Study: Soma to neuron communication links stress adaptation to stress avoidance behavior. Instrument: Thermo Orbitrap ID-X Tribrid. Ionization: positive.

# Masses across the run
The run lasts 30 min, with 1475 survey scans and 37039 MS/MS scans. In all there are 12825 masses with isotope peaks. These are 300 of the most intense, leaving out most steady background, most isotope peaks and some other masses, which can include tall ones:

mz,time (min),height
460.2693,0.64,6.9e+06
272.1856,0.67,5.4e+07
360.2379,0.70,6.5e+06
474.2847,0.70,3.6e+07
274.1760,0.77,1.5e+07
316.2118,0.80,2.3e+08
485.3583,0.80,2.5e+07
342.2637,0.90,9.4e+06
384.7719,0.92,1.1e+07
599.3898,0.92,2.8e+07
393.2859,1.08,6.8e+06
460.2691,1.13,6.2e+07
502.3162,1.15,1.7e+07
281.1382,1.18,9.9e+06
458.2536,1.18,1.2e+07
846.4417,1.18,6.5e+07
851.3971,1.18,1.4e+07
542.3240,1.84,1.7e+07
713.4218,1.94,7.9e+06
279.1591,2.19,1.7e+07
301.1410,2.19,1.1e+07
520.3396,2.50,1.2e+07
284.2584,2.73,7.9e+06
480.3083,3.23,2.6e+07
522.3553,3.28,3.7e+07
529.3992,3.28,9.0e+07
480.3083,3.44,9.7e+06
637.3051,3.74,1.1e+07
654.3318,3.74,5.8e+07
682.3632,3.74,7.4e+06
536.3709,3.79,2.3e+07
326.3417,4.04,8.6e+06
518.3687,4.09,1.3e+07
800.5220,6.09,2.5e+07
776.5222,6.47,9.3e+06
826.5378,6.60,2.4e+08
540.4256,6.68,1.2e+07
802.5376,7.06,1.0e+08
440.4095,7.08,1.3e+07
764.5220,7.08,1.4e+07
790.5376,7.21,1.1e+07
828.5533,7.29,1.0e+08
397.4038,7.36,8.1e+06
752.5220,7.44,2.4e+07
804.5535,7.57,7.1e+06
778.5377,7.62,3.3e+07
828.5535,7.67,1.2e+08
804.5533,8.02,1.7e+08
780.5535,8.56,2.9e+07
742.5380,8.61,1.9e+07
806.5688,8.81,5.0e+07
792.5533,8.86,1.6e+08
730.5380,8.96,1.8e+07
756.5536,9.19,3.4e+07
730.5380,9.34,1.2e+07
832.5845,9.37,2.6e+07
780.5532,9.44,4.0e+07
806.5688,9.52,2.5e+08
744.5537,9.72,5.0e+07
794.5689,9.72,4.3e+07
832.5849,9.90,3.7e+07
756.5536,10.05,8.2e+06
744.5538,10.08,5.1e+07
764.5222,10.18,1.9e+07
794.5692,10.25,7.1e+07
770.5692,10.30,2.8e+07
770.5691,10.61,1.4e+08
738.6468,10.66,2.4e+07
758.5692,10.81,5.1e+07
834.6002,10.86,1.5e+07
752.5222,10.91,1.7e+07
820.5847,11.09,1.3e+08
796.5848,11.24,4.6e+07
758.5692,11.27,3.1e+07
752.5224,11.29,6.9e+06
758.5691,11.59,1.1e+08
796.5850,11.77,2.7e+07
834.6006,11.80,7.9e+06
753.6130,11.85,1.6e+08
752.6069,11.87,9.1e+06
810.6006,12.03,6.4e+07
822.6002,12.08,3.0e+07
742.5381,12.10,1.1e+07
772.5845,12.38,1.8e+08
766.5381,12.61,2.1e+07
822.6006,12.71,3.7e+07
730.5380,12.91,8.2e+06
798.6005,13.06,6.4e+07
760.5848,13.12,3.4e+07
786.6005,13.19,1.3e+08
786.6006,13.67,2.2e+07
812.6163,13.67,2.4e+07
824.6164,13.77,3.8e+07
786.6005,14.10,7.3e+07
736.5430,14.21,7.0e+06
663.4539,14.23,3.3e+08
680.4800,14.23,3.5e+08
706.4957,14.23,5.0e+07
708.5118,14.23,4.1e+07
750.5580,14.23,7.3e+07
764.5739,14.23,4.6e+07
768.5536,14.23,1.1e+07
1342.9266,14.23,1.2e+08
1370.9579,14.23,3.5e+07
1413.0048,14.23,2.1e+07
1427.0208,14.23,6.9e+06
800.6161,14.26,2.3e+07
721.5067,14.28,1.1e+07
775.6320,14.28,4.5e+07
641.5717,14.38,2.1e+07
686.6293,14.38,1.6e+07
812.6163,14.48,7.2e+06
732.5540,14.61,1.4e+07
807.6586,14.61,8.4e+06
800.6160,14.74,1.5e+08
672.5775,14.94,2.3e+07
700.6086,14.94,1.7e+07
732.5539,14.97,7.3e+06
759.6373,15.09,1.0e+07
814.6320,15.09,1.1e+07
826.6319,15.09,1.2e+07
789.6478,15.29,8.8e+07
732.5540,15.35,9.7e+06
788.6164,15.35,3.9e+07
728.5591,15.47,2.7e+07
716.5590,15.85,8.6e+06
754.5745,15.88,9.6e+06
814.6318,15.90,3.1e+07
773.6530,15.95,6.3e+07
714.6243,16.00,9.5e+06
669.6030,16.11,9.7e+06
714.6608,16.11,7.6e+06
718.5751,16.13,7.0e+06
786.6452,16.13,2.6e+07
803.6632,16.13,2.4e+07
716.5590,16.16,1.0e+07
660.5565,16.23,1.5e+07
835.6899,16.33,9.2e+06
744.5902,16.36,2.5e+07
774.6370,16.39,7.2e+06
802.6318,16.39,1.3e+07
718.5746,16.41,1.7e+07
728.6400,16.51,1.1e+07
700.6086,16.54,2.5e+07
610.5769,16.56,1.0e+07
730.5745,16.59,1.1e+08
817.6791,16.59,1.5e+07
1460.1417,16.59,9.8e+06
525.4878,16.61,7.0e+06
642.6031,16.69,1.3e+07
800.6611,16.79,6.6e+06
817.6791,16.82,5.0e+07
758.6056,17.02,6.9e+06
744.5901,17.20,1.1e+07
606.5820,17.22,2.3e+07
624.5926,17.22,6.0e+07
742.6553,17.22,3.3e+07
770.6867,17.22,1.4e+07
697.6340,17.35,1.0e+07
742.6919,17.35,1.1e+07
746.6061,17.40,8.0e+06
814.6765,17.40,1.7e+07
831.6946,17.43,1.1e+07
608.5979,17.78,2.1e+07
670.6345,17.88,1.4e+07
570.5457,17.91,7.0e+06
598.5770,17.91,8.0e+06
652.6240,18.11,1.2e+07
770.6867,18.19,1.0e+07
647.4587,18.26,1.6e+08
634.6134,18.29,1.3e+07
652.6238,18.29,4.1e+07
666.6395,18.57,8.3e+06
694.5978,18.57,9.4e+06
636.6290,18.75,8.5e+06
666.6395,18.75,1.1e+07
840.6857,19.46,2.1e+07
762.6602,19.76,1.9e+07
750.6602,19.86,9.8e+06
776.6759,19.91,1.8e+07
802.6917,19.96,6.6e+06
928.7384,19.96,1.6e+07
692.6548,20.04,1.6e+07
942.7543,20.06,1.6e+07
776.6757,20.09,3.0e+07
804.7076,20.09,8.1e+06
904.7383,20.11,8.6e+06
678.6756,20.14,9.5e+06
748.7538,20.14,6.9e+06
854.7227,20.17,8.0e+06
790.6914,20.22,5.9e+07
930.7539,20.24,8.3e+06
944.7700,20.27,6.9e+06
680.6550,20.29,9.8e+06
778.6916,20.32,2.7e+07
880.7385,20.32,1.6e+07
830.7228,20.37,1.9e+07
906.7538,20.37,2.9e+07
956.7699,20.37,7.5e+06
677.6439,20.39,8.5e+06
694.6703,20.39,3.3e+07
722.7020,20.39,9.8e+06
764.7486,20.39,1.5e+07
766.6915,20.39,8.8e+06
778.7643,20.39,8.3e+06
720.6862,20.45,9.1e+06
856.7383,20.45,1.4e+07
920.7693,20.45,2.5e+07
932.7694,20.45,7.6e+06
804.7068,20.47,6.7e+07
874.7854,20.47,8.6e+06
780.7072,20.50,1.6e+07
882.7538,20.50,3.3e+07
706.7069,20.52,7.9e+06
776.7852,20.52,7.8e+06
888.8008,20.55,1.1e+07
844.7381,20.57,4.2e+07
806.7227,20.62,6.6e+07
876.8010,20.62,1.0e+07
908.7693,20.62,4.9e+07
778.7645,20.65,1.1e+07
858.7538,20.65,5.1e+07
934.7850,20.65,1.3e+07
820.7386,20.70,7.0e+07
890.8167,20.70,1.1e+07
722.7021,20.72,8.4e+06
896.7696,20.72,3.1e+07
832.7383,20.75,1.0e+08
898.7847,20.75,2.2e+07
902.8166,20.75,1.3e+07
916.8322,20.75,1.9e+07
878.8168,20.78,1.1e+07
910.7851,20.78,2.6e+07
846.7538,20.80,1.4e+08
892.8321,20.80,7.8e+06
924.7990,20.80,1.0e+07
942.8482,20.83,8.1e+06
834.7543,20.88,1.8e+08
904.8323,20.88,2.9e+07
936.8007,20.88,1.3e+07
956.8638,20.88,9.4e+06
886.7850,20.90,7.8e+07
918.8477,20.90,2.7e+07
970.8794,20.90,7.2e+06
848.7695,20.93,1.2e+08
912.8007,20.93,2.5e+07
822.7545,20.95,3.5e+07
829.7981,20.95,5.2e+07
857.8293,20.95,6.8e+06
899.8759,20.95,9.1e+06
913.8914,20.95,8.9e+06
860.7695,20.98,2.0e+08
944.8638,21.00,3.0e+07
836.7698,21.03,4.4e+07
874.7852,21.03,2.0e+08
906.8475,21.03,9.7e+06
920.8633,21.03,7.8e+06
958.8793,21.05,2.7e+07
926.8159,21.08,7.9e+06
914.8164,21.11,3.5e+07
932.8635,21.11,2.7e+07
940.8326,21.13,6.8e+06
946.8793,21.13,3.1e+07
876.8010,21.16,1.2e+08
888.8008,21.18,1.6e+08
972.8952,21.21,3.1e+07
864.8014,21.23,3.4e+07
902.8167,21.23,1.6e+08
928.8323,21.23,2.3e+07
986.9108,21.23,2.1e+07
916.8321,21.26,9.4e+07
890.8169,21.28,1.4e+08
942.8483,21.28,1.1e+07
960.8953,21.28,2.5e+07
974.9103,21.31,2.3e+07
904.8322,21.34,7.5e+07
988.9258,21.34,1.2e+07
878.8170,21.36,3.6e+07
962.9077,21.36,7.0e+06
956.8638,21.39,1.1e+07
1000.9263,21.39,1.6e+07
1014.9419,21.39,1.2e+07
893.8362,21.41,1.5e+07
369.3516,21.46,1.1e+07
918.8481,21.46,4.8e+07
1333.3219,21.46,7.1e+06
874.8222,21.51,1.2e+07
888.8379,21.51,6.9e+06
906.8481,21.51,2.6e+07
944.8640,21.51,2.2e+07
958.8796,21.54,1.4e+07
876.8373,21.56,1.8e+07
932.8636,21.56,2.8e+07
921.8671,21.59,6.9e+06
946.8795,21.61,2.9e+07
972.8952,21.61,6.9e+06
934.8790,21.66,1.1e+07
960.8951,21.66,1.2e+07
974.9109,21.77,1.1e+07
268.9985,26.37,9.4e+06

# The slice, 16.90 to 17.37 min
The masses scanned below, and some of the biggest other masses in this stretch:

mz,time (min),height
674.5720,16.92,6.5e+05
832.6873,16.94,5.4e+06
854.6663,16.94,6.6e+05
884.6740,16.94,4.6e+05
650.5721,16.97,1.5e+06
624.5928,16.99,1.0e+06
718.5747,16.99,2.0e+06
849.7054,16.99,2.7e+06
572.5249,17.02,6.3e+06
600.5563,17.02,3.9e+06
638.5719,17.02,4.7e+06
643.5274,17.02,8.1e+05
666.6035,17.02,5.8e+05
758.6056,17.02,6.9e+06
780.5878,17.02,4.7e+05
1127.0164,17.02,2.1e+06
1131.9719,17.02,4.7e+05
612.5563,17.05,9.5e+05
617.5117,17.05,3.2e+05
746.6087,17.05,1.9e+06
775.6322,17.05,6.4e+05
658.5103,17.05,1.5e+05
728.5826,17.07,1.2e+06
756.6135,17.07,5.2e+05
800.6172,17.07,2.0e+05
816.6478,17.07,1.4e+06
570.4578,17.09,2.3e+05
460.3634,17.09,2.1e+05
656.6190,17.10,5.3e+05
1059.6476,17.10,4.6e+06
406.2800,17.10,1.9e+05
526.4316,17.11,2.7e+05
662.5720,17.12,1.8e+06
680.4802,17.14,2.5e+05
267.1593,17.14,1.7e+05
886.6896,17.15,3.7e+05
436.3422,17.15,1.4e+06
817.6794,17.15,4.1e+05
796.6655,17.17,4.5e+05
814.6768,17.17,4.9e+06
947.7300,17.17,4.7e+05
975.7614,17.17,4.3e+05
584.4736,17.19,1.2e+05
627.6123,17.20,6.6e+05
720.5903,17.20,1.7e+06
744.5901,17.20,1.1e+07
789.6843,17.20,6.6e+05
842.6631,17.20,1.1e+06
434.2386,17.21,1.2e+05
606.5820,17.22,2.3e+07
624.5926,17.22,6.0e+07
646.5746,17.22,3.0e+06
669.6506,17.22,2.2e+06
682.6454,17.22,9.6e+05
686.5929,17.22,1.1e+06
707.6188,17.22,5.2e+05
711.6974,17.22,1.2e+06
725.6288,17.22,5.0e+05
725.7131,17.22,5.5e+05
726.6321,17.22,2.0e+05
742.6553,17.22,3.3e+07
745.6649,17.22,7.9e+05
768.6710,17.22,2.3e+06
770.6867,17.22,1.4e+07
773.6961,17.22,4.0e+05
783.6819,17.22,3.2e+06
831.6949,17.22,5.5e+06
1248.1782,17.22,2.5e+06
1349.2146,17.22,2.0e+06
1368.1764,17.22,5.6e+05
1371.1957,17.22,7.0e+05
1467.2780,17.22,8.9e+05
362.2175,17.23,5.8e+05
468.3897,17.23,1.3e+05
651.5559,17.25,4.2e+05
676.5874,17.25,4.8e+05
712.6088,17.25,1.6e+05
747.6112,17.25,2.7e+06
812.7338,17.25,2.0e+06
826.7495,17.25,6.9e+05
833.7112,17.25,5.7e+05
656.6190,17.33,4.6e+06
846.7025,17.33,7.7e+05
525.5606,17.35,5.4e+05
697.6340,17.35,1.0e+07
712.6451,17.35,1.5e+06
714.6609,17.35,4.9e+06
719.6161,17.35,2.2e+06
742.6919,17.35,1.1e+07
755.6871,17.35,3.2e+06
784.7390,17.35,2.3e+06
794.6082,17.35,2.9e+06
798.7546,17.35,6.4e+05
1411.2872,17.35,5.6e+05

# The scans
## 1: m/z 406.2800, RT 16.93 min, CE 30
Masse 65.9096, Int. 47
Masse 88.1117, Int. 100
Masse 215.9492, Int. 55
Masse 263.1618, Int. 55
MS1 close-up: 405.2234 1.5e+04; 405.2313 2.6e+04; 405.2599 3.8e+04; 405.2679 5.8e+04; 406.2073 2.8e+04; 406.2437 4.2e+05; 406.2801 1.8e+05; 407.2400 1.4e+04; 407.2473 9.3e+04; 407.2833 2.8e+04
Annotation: Ion formula probably C20H40NO7+. A better scan would help confirm this. Some main peaks are unassigned, so the spectrum may be mixed. The spectrum may be mixed.

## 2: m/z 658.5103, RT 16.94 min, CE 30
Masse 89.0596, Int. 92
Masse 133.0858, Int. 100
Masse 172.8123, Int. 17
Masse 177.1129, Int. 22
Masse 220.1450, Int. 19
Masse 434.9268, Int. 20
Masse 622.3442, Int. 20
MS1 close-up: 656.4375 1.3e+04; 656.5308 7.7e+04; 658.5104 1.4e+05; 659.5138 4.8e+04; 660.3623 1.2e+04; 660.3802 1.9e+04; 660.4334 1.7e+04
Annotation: C33H72NO11+; most likely C33H68O11 as [M+NH4]+. No structure assigned. Class: Organooxygen compounds.
Ranked candidates for C33H68O11 [M+NH4]+:
- 22% C13-Alcohol-10-ethoxylate, CCCCCCCCCCCCCOCCOCCOCCOCCOCCOCCOCCOCCOCCOCCO
- 78% something else
Peaks:
- 89.0596 C4H9O2+
- 133.0858 C6H13O3+
- 220.1450 C14H20O2+•

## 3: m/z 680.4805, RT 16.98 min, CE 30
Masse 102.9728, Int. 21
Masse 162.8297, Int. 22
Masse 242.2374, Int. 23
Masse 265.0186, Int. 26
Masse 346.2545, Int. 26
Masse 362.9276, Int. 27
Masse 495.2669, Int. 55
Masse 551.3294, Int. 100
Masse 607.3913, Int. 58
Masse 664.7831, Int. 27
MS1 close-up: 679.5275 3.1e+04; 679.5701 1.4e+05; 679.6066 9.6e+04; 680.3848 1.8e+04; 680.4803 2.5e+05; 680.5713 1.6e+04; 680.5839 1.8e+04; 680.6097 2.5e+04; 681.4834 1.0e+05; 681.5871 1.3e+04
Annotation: Ion formula probably C42H67NO4P+. A better scan would help confirm this.

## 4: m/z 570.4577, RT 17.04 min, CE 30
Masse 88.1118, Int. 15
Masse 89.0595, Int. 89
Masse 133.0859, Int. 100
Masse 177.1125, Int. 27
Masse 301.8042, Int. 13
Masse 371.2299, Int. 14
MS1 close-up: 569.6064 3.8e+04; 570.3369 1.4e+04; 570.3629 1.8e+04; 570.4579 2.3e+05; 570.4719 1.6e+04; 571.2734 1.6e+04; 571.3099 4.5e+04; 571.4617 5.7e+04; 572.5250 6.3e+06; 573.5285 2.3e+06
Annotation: C29H64NO9+; most likely C29H60O9 as [M+NH4]+. No structure assigned.
Ranked candidates for C29H60O9 [M+NH4]+:
- 26% CCCCCCCCCCCC(C)OCCOCCOCCOCCOCCOCCOCCOCCO
- 14% CCCCCCCCCCCCCOCCOCCOCCOCCOCCOCCOCCOCCO
- 4% CCCCCCCCCCC(CC)OCCOCCOCCOCCOCCOCCOCCOCCO (in silico)
- 3% CCCCCCC(CCCCCC)OCCOCCOCCOCCOCCOCCOCCOCCO (in silico)
- 53% something else
Peaks:
- 89.0595 C4H9O2+
- 133.0859 C6H13O3+
- 177.1125 C8H17O4+

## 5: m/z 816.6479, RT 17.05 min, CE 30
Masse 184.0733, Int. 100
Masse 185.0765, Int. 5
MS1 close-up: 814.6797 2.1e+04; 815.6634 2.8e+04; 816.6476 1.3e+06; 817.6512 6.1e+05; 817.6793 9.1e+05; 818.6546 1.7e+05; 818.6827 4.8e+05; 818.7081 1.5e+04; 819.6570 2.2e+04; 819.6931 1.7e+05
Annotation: C46H91NO8P+; most likely C46H90NO8P as [M+H]+. No structure assigned. Class: Glycerophospholipids.
Peaks:
- 184.0733 C5H15NO4P+

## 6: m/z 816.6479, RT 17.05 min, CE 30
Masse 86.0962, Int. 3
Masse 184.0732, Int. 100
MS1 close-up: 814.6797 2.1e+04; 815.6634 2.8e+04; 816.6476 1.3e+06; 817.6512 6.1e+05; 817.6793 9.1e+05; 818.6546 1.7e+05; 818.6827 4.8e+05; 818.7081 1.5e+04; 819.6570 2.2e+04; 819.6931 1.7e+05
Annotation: C46H91NO8P+; most likely C46H90NO8P as [M+H]+. No structure assigned. Class: Glycerophospholipids.
Peaks:
- 184.0732 C5H15NO4P+

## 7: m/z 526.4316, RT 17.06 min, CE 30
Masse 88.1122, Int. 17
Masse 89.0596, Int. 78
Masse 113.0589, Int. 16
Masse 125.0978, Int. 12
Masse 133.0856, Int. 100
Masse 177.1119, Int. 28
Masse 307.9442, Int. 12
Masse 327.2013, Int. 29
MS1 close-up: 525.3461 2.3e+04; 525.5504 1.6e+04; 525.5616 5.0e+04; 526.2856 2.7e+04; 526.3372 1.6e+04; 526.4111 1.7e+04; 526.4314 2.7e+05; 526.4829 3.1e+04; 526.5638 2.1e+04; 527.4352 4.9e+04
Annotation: C27H60NO8+; most likely C27H56O8 as [M+NH4]+. No structure assigned. Class: Organooxygen compounds.
Ranked candidates for C27H56O8 [M+NH4]+:
- 19% CCCCCCCCCCCCCOCCOCCOCCOCCOCCOCCOCCO
- 10% CCCCCCCCCCCC(C)OCCOCCOCCOCCOCCOCCOCCO (in silico)
- 71% something else
Peaks:
- 113.0589 C6H9O2+
- 327.2013 C14H31O8+ (loss of C13H29N)

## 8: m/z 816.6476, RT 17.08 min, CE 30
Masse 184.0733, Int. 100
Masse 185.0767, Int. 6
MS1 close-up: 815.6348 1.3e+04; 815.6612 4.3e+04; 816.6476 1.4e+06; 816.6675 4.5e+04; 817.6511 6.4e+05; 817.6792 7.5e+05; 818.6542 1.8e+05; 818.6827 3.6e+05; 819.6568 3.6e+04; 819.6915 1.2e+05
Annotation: C46H91NO8P+; most likely C46H90NO8P as [M+H]+. No structure assigned. Class: Glycerophospholipids.
Peaks:
- 184.0733 C5H15NO4P+

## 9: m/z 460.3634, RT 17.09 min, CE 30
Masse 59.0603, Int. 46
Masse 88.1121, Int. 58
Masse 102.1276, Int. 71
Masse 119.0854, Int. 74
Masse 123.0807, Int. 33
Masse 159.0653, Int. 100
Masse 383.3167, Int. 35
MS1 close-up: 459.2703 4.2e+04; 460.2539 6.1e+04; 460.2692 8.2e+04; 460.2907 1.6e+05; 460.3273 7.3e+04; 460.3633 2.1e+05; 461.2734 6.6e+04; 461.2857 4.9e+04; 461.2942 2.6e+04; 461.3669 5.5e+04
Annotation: Ion formula C25H50NO6+; adduct and structure open.
Peaks:
- 119.0854 C9H11+
- 123.0807 C8H11O+
- 159.0653 C7H11O4+

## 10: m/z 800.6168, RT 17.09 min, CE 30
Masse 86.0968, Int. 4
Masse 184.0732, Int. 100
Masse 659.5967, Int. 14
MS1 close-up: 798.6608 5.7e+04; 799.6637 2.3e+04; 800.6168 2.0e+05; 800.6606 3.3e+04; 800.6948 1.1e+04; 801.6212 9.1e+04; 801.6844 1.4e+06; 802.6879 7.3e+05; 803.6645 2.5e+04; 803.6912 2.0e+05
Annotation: Ion formula C45H87NO8P+; adduct and structure open. Class: Glycerophospholipids.
Peaks:
- 184.0732 C5H15NO4P+
- 659.5967 C43H79O4+ (loss of C2H8NO4P)

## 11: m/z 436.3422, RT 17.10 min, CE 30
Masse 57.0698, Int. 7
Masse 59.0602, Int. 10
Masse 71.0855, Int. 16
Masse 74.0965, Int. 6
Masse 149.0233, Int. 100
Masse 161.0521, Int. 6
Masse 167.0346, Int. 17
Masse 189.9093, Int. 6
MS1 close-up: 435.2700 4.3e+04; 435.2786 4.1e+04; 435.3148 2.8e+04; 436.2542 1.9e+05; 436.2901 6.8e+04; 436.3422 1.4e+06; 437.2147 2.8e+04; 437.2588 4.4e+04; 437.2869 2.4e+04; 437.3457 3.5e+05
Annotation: C26H46NO4+; most likely C26H42O4 as [M+NH4]+. No structure assigned. Class: Benzene and substituted derivatives.
Peaks:
- 57.0698 C4H9+
- 71.0855 C5H11+
- 149.0233 C8H5O3+
- 167.0346 C8H7O4+

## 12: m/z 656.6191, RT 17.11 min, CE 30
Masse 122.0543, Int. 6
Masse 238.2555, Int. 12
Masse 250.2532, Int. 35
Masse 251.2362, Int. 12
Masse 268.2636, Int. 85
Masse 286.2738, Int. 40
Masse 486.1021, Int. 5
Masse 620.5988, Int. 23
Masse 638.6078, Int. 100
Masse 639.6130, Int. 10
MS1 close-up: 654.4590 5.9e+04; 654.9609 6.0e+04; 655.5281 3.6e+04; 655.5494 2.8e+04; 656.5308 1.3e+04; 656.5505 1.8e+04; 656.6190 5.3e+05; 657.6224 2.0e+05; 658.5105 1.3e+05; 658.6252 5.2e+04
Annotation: Lipid Cer 40:0;O4 (C40H81NO5, [M+H]+); chains and positions are not fixed.
Peaks:
- 250.2532 C17H32N+
- 251.2362 C17H31O+
- 268.2636 C17H34NO+
- 286.2738 C17H36NO2+
- 638.6078 C40H80NO4+ (loss of H2O)

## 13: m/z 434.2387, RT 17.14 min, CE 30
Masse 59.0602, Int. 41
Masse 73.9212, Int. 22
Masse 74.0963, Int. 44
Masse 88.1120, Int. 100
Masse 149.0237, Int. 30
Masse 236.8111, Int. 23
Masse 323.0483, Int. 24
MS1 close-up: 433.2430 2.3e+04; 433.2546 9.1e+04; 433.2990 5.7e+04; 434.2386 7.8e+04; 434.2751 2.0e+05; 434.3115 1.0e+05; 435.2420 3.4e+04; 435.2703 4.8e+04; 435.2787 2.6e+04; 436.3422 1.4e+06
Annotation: By mass alone: 88.1120 C5H14N+, 74.0963 C4H12N+, 59.0602 C2H7N2+. The spectrum may be mixed.

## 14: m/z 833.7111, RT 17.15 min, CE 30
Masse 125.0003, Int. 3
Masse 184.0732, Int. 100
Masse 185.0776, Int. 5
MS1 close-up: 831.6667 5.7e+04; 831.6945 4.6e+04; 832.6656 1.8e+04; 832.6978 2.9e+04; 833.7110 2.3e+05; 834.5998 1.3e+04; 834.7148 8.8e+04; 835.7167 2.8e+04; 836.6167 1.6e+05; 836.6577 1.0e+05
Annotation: C47H98N2O7P+; most likely C47H97N2O7P as [M+H]+. No structure assigned.
Peaks:
- 184.0732 C5H15NO4P+

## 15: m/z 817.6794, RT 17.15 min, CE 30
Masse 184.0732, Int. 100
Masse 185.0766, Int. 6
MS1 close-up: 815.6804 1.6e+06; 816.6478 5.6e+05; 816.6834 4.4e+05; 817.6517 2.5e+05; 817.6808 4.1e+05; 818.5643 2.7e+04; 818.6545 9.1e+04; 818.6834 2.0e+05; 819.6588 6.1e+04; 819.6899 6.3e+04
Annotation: C46H94N2O7P+; most likely C46H90NO7P as [M+NH4]+. No structure assigned. A better scan would help confirm this.
Peaks:
- 184.0732 C5H15NO4P+

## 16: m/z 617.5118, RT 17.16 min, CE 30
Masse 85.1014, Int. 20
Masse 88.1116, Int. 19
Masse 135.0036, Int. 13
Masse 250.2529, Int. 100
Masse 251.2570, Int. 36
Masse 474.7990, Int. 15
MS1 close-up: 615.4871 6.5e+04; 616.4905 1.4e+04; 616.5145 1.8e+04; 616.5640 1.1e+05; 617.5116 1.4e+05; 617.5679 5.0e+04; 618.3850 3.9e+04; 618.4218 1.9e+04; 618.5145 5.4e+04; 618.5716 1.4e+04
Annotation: Ion formula probably C37H70NaO5+. A better scan would help confirm this.

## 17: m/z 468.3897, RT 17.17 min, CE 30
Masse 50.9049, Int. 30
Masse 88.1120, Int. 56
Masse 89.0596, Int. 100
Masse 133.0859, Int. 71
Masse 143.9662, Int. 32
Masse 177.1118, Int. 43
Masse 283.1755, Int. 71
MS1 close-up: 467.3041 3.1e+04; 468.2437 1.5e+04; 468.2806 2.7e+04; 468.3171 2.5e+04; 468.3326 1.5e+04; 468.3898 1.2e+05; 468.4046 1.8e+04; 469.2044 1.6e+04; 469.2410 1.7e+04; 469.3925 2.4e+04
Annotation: Ion formula probably C24H54NO7+. Class: Organooxygen compounds. The spectrum may be mixed.
Peaks:
- 283.1755 C12H27O7+ (loss of C12H27N)

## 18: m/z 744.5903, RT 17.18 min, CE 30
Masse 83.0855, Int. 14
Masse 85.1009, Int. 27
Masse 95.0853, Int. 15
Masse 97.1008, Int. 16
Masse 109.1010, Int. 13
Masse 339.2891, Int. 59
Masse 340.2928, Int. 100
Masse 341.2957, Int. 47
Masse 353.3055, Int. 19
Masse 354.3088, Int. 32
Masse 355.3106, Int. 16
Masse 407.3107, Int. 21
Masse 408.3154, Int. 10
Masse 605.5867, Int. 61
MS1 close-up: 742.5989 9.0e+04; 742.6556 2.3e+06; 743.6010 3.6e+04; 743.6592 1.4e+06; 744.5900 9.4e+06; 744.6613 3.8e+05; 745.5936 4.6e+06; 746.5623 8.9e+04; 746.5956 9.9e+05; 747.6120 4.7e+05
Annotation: Ion formula C42H83NO7P+; adduct and structure open.
Peaks:
- 83.0855 C6H11+
- 85.1009 C6H13+
- 95.0853 C7H11+
- 97.1008 C7H13+
- 109.1010 C8H13+
- 339.2891 C21H39O3+
- 605.5867 C40H77O3+ (loss of C2H6NO4P)

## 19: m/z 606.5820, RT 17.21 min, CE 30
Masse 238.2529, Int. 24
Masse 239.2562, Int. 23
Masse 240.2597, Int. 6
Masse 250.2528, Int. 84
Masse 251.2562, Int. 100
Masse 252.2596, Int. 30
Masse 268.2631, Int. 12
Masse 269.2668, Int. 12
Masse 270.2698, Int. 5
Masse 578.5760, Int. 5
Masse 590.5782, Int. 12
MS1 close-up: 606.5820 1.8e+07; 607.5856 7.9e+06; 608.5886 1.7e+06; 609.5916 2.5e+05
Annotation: Ion formula C39H76NO3+; adduct and structure open. Some main peaks are unassigned, so the spectrum may be mixed.

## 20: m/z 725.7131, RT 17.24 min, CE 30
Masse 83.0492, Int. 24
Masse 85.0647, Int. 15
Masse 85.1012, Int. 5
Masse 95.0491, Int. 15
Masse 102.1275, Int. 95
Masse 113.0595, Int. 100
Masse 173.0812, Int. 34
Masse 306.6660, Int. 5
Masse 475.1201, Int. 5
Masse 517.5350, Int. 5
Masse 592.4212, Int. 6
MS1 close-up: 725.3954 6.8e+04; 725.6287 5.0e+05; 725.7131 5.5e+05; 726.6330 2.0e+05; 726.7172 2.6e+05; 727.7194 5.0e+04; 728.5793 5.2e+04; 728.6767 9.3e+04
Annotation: By mass alone: 113.0595 C6H9O2+, 102.1275 C6H16N+, 95.0491 C6H7O+, 85.0647 C5H9O+, 83.0492 C5H7O+. The spectrum may be mixed.

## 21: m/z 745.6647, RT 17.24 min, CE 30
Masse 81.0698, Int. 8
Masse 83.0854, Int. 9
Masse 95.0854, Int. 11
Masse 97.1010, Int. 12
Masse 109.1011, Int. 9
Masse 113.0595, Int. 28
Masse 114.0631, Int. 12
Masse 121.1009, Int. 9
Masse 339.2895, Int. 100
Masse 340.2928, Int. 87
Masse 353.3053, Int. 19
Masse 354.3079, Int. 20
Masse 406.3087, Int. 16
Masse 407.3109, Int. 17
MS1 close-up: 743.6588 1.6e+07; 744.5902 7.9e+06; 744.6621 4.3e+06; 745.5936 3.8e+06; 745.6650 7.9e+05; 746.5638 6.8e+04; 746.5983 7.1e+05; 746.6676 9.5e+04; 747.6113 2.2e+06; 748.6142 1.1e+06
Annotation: By mass alone: 121.1009 C9H13+, 113.0595 C6H9O2+, 109.1011 C8H13+, 97.1010 C7H13+, 95.0854 C7H11+, 83.0854 C6H11+, 81.0698 C6H9+. The spectrum may be mixed.

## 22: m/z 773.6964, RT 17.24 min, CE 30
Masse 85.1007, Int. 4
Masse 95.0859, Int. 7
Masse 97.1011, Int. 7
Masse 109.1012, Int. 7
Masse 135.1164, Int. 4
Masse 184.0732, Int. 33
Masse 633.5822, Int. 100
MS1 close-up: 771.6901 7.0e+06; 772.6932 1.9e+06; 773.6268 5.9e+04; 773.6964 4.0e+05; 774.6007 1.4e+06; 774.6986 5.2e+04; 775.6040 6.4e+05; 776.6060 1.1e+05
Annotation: By mass alone: 109.1012 C8H13+, 97.1011 C7H13+.

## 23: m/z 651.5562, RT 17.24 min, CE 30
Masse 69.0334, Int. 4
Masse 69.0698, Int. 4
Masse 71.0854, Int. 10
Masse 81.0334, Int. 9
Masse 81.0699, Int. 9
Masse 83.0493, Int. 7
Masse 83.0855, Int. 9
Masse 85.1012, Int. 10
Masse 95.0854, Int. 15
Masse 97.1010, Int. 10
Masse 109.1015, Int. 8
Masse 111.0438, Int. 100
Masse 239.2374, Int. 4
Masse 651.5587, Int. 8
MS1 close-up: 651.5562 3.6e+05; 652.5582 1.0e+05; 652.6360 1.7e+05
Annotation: C40H75O6+; most likely C40H74O6 as [M+H]+. No structure assigned.
Ranked candidates for C40H74O6 [M+H]+:
- 46% CCCCCCCCCCCCCCCCCC(=O)OC1COC2C(OC(=O)CCCCCCCCCCCCCCC)COC12
- 54% something else
Peaks:
- 71.0854 C5H11+
- 81.0334 C5H5O+
- 81.0699 C6H9+
- 83.0493 C5H7O+
- 83.0855 C6H11+
- 85.1012 C6H13+
- 95.0854 C7H11+
- 97.1010 C7H13+
- 109.1015 C8H13+
- 111.0438 C6H7O2+
- 239.2374 C16H31O+
- 651.5587 C40H75O6+ (precursor)

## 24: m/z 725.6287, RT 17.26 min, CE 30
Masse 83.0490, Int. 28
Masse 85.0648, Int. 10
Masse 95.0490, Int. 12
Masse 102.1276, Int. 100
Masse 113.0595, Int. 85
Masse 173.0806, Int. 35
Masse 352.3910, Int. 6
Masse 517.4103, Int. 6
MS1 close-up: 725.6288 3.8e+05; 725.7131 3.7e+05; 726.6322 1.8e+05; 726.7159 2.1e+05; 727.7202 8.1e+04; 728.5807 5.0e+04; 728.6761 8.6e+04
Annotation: Ion formula probably C44H85O7+. Another ion of the same compound would help confirm this.
Peaks:
- 83.0490 C5H7O+
- 85.0648 C5H9O+
- 95.0490 C6H7O+
- 113.0595 C6H9O2+
- 173.0806 C8H13O4+
- 517.4103 C29H57O7+

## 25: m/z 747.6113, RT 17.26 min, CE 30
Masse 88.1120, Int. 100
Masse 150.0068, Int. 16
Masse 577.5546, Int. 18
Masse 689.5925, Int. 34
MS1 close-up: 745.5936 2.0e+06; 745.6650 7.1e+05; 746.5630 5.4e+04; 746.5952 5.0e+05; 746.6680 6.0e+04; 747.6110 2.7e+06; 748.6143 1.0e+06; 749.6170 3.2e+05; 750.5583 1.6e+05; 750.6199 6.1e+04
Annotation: Appears at about the same time as scan 24, and the two masses fit one molecule, C44H84O7, as [M+H]+ there and [M+Na]+ here. From this scan alone: Likely the lipid PE O-37:1 (C42H84NO7P, [M+H]+). What was isolated is the M+1 isotope of that ion.

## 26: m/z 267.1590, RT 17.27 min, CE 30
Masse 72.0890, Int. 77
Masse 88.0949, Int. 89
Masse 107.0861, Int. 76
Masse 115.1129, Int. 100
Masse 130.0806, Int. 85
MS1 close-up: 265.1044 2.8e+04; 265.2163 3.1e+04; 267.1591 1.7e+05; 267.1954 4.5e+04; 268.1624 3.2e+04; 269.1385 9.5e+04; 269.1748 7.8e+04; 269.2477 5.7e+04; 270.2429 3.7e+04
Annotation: Ion formula C15H23O4+; adduct and structure open. A better scan would help confirm this.

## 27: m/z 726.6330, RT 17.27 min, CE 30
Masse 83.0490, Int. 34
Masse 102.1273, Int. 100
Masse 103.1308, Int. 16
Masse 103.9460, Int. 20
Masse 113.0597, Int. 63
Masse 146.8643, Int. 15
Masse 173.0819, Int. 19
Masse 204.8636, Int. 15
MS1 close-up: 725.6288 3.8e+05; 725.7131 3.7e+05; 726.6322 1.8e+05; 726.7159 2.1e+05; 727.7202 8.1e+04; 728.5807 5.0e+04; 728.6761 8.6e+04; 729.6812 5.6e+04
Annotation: By mass alone: 173.0819 C9H9N4+, 113.0597 C6H9O2+, 102.1273 C6H16N+, 83.0490 C5H7O+. The spectrum may be mixed.

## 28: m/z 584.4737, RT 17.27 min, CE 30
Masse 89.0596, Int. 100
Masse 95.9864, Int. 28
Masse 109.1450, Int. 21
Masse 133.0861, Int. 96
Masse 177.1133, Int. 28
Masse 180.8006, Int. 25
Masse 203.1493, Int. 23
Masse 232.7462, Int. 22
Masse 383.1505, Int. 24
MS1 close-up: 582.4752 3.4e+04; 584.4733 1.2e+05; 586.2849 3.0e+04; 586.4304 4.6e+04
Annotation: C30H66NO9+; most likely C30H62O9 as [M+NH4]+. No structure assigned. A better scan would help confirm this.
Ranked candidates for C30H62O9 [M+NH4]+:
- 34% CCCCCCCCCCCCCCOCCOCCOCCOCCOCCOCCOCCOCCO
- 3% CCCCCCCCOCCOCCOCCOCCOCCOCCOCCOCCOCCCCCC
- 63% something else
Peaks:
- 89.0596 C4H9O2+
- 133.0861 C6H13O3+

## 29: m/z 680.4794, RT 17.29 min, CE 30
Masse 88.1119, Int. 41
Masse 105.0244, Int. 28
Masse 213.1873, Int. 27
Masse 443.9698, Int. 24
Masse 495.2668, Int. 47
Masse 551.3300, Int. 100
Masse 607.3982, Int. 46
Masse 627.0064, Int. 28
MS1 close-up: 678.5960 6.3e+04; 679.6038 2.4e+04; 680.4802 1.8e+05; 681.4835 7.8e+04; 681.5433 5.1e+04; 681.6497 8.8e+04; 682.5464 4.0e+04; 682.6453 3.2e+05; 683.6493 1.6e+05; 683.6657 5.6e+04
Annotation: Ion formula probably C42H67NO4P+. A better scan would help confirm this.

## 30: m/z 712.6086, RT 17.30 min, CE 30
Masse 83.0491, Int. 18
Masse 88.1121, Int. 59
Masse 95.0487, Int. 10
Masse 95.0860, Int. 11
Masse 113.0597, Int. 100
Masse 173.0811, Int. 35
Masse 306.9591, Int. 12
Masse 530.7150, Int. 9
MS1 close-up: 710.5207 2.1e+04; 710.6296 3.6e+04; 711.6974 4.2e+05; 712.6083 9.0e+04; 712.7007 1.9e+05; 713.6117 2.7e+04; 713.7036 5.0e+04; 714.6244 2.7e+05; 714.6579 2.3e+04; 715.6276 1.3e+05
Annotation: By mass alone: 113.0597 C6H9O2+, 95.0487 C6H7O+, 88.1121 C5H14N+, 83.0491 C5H7O+. The spectrum may be mixed.

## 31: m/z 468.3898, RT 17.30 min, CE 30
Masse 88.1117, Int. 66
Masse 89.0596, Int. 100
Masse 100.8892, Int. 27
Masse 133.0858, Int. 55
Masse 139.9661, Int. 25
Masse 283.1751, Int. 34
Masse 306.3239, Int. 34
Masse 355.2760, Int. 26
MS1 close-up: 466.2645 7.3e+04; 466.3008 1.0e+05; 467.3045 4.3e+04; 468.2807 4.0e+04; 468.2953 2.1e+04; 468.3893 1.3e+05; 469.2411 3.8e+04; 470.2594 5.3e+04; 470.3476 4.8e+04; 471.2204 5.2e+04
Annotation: Ion formula probably C24H54NO7+. A better scan would help confirm this.
Peaks:
- 283.1751 C12H27O7+ (loss of C12H27N)

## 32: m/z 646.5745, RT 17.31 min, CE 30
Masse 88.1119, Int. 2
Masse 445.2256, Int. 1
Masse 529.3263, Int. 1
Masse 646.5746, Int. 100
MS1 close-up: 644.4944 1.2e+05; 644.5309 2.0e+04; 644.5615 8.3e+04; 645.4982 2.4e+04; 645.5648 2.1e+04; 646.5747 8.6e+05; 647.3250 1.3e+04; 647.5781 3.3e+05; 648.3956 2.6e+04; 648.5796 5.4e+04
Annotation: Ion formula C39H77NNaO4+; adduct and structure open. Another ion of the same compound would help confirm this.

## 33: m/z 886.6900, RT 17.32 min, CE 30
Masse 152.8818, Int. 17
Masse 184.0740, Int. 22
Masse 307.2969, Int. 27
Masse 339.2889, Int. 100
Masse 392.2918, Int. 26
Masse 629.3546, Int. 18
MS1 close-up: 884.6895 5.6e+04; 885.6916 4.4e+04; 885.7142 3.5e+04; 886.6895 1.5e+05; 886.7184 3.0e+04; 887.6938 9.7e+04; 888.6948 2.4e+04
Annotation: C50H97NO9P+; most likely C50H96NO9P as [M+H]+. No structure assigned.
Peaks:
- 184.0740 C5H15NO4P+
- 339.2889 C21H39O3+
- 392.2918 C20H43NO4P+

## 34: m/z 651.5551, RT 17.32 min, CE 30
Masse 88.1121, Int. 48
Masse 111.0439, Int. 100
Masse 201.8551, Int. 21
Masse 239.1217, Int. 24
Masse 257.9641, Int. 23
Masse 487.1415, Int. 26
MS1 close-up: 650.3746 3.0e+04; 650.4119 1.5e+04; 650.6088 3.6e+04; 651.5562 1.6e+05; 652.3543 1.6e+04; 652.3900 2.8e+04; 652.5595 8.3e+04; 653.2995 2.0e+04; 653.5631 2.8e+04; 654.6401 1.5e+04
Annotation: Ion formula C40H75O6+; adduct and structure open. A better scan would help confirm this. Some main peaks are unassigned, so the spectrum may be mixed.

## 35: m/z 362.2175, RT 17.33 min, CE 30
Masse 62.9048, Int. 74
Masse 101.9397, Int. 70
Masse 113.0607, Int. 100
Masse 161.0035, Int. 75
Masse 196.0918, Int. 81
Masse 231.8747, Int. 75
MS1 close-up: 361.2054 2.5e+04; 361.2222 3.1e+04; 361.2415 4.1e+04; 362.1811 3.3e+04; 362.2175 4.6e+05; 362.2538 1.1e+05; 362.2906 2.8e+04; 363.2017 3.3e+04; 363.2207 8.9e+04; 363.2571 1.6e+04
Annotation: Ion formula C17H32NO7+; adduct and structure open. A better scan would help confirm this. Some main peaks are unassigned, so the spectrum may be mixed.

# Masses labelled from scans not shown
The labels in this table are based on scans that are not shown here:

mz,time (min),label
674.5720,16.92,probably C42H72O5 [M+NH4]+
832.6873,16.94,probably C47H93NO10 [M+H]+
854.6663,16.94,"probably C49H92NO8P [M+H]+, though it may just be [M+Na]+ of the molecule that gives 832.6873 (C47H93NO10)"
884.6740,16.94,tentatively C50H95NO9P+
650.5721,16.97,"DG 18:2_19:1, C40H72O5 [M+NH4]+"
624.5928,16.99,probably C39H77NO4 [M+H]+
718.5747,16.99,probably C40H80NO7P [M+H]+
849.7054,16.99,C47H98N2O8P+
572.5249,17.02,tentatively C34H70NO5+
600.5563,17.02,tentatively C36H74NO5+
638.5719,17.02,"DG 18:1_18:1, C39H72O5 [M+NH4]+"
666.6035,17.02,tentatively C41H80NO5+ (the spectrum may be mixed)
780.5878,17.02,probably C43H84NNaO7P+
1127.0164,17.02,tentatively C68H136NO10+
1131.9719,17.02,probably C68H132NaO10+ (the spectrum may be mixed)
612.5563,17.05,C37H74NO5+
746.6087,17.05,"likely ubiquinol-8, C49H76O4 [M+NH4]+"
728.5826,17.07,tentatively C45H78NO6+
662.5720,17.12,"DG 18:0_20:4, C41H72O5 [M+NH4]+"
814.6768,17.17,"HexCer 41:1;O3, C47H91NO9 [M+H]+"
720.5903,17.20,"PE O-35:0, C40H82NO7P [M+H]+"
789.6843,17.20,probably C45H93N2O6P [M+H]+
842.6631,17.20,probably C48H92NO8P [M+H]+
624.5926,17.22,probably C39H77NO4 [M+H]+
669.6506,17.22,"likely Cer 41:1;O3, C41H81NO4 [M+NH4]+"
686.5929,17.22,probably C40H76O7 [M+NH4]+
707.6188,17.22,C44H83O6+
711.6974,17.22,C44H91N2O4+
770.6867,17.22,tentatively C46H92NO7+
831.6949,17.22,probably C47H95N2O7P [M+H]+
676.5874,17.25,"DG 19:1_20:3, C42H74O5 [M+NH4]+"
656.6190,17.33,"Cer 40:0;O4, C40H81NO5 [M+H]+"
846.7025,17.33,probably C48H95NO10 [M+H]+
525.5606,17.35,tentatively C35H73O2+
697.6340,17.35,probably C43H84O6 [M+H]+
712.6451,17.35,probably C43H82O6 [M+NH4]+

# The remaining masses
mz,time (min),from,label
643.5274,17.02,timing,probably [M+Na]+ of the molecule that gives 638.5719 (DG 18:1_18:1)
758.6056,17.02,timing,probably [M+H]+ of the molecule that gives 780.5878 (C43H84NO7P)
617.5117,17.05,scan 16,tentatively C37H70NaO5+
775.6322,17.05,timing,probably [M+NH4]+ of the molecule that gives 780.5878 (C43H84NO7P)
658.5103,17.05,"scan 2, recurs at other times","probably C33H68O11 [M+NH4]+ (perhaps background, or a peak's tail)"
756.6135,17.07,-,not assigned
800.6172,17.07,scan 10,C45H87NO8P+
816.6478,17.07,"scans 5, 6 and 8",probably C46H90NO8P [M+H]+
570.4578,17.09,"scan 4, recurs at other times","probably C29H60O9 [M+NH4]+ (perhaps background, or a peak's tail)"
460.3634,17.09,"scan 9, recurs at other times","C25H50NO6+ (perhaps background, or a peak's tail)"
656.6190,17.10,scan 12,"Cer 40:0;O4, C40H81NO5 [M+H]+"
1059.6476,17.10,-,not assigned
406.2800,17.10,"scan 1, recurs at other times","tentatively C20H40NO7+ (the spectrum may be mixed) (perhaps background, or a peak's tail)"
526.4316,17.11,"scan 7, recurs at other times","probably C27H56O8 [M+NH4]+ (perhaps background, or a peak's tail)"
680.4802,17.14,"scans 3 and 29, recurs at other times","tentatively C42H67NO4P+ (perhaps background, or a peak's tail)"
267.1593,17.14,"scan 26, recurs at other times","probably C15H23O4+ (perhaps background, or a peak's tail)"
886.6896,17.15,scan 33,probably C50H96NO9P [M+H]+
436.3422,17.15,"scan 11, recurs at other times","probably C26H42O4 [M+NH4]+ (perhaps background, or a peak's tail)"
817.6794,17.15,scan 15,probably C46H90NO7P [M+NH4]+
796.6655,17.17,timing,probably [M+H-H2O]+ of the molecule that gives 814.6768 (HexCer 41:1;O3)
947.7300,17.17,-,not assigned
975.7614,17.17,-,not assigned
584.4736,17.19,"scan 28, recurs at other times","probably C30H62O9 [M+NH4]+ (perhaps background, or a peak's tail)"
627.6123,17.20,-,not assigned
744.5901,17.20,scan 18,C42H83NO7P+
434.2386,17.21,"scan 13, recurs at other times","not assigned (perhaps background, or a peak's tail)"
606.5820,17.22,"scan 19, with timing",probably [M+H-H2O]+ of the molecule that gives 624.5926 (C39H77NO4)
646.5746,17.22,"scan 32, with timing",probably [M+Na]+ of the molecule that gives 624.5926 (C39H77NO4)
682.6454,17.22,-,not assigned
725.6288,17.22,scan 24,"tentatively C44H85O7+, which with 747.6112 and 742.6553 fits [M+H]+ of C44H84O7"
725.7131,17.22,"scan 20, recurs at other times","not assigned (perhaps background, or a peak's tail)"
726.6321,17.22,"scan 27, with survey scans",probably an isotope peak of 725.6288
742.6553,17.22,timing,probably [M+NH4]+ of the molecule that gives 725.6288 (tentatively C44H84O7)
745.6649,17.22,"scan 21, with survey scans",probably an isotope peak of 742.6553
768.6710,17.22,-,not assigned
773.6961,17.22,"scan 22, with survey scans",probably an isotope peak of 770.6867
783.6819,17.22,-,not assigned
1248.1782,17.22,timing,probably [2M+H]+ of the molecule that gives 624.5926 (C39H77NO4)
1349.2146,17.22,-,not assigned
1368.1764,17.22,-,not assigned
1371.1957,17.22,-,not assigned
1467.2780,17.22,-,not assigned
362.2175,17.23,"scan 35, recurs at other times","probably C17H32NO7+ (the spectrum may be mixed) (perhaps background, or a peak's tail)"
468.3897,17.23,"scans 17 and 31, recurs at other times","tentatively C24H54NO7+ (the spectrum may be mixed) (perhaps background, or a peak's tail)"
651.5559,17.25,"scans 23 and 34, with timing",probably [M+H-H2O]+ of the molecule that gives 686.5929 (C40H76O7)
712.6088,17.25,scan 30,not assigned
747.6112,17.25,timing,probably [M+Na]+ of the molecule that gives 725.6288 (tentatively C44H84O7)
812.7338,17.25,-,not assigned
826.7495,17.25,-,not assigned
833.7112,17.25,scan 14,probably C47H97N2O7P [M+H]+
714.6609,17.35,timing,probably [M+NH4]+ of the molecule that gives 697.6340 (C43H84O6)
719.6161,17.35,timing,probably [M+Na]+ of the molecule that gives 697.6340 (C43H84O6)
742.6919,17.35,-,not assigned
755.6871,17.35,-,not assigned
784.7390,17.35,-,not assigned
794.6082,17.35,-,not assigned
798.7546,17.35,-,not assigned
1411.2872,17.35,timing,probably [2M+NH4]+ of the molecule that gives 697.6340 (C43H84O6)

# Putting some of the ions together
- At 17.02 min, 2 masses probably come from one molecule, DG 18:1_18:1 (C39H72O5): 638.5719 [M+NH4]+ and 643.5274 [M+Na]+.
- At 17.02 min, 3 masses probably come from one molecule, C43H84NO7P: 780.5878 [M+Na]+, 758.6056 [M+H]+ and 775.6322 [M+NH4]+.
- At 17.17 min, 2 masses probably come from one molecule, HexCer 41:1;O3 (C47H91NO9): 814.6768 [M+H]+ and 796.6655 [M+H-H2O]+.
- At 17.22 min, 4 masses probably come from one molecule, C39H77NO4: 624.5926 [M+H]+, 646.5746 [M+Na]+, 606.5820 [M+H-H2O]+ and 1248.1782 [2M+H]+.
- At 17.22 min, 2 masses probably come from one molecule, C40H76O7: 686.5929 [M+NH4]+ and 651.5559 [M+H-H2O]+.
- At 17.22 min, 3 masses probably come from one molecule, C44H84O7: 725.6288 [M+H]+, 747.6112 [M+Na]+ and 742.6553 [M+NH4]+.
- At 17.35 min, 4 masses probably come from one molecule, C43H84O6: 697.6340 [M+H]+, 719.6161 [M+Na]+, 714.6609 [M+NH4]+ and 1411.2872 [2M+NH4]+.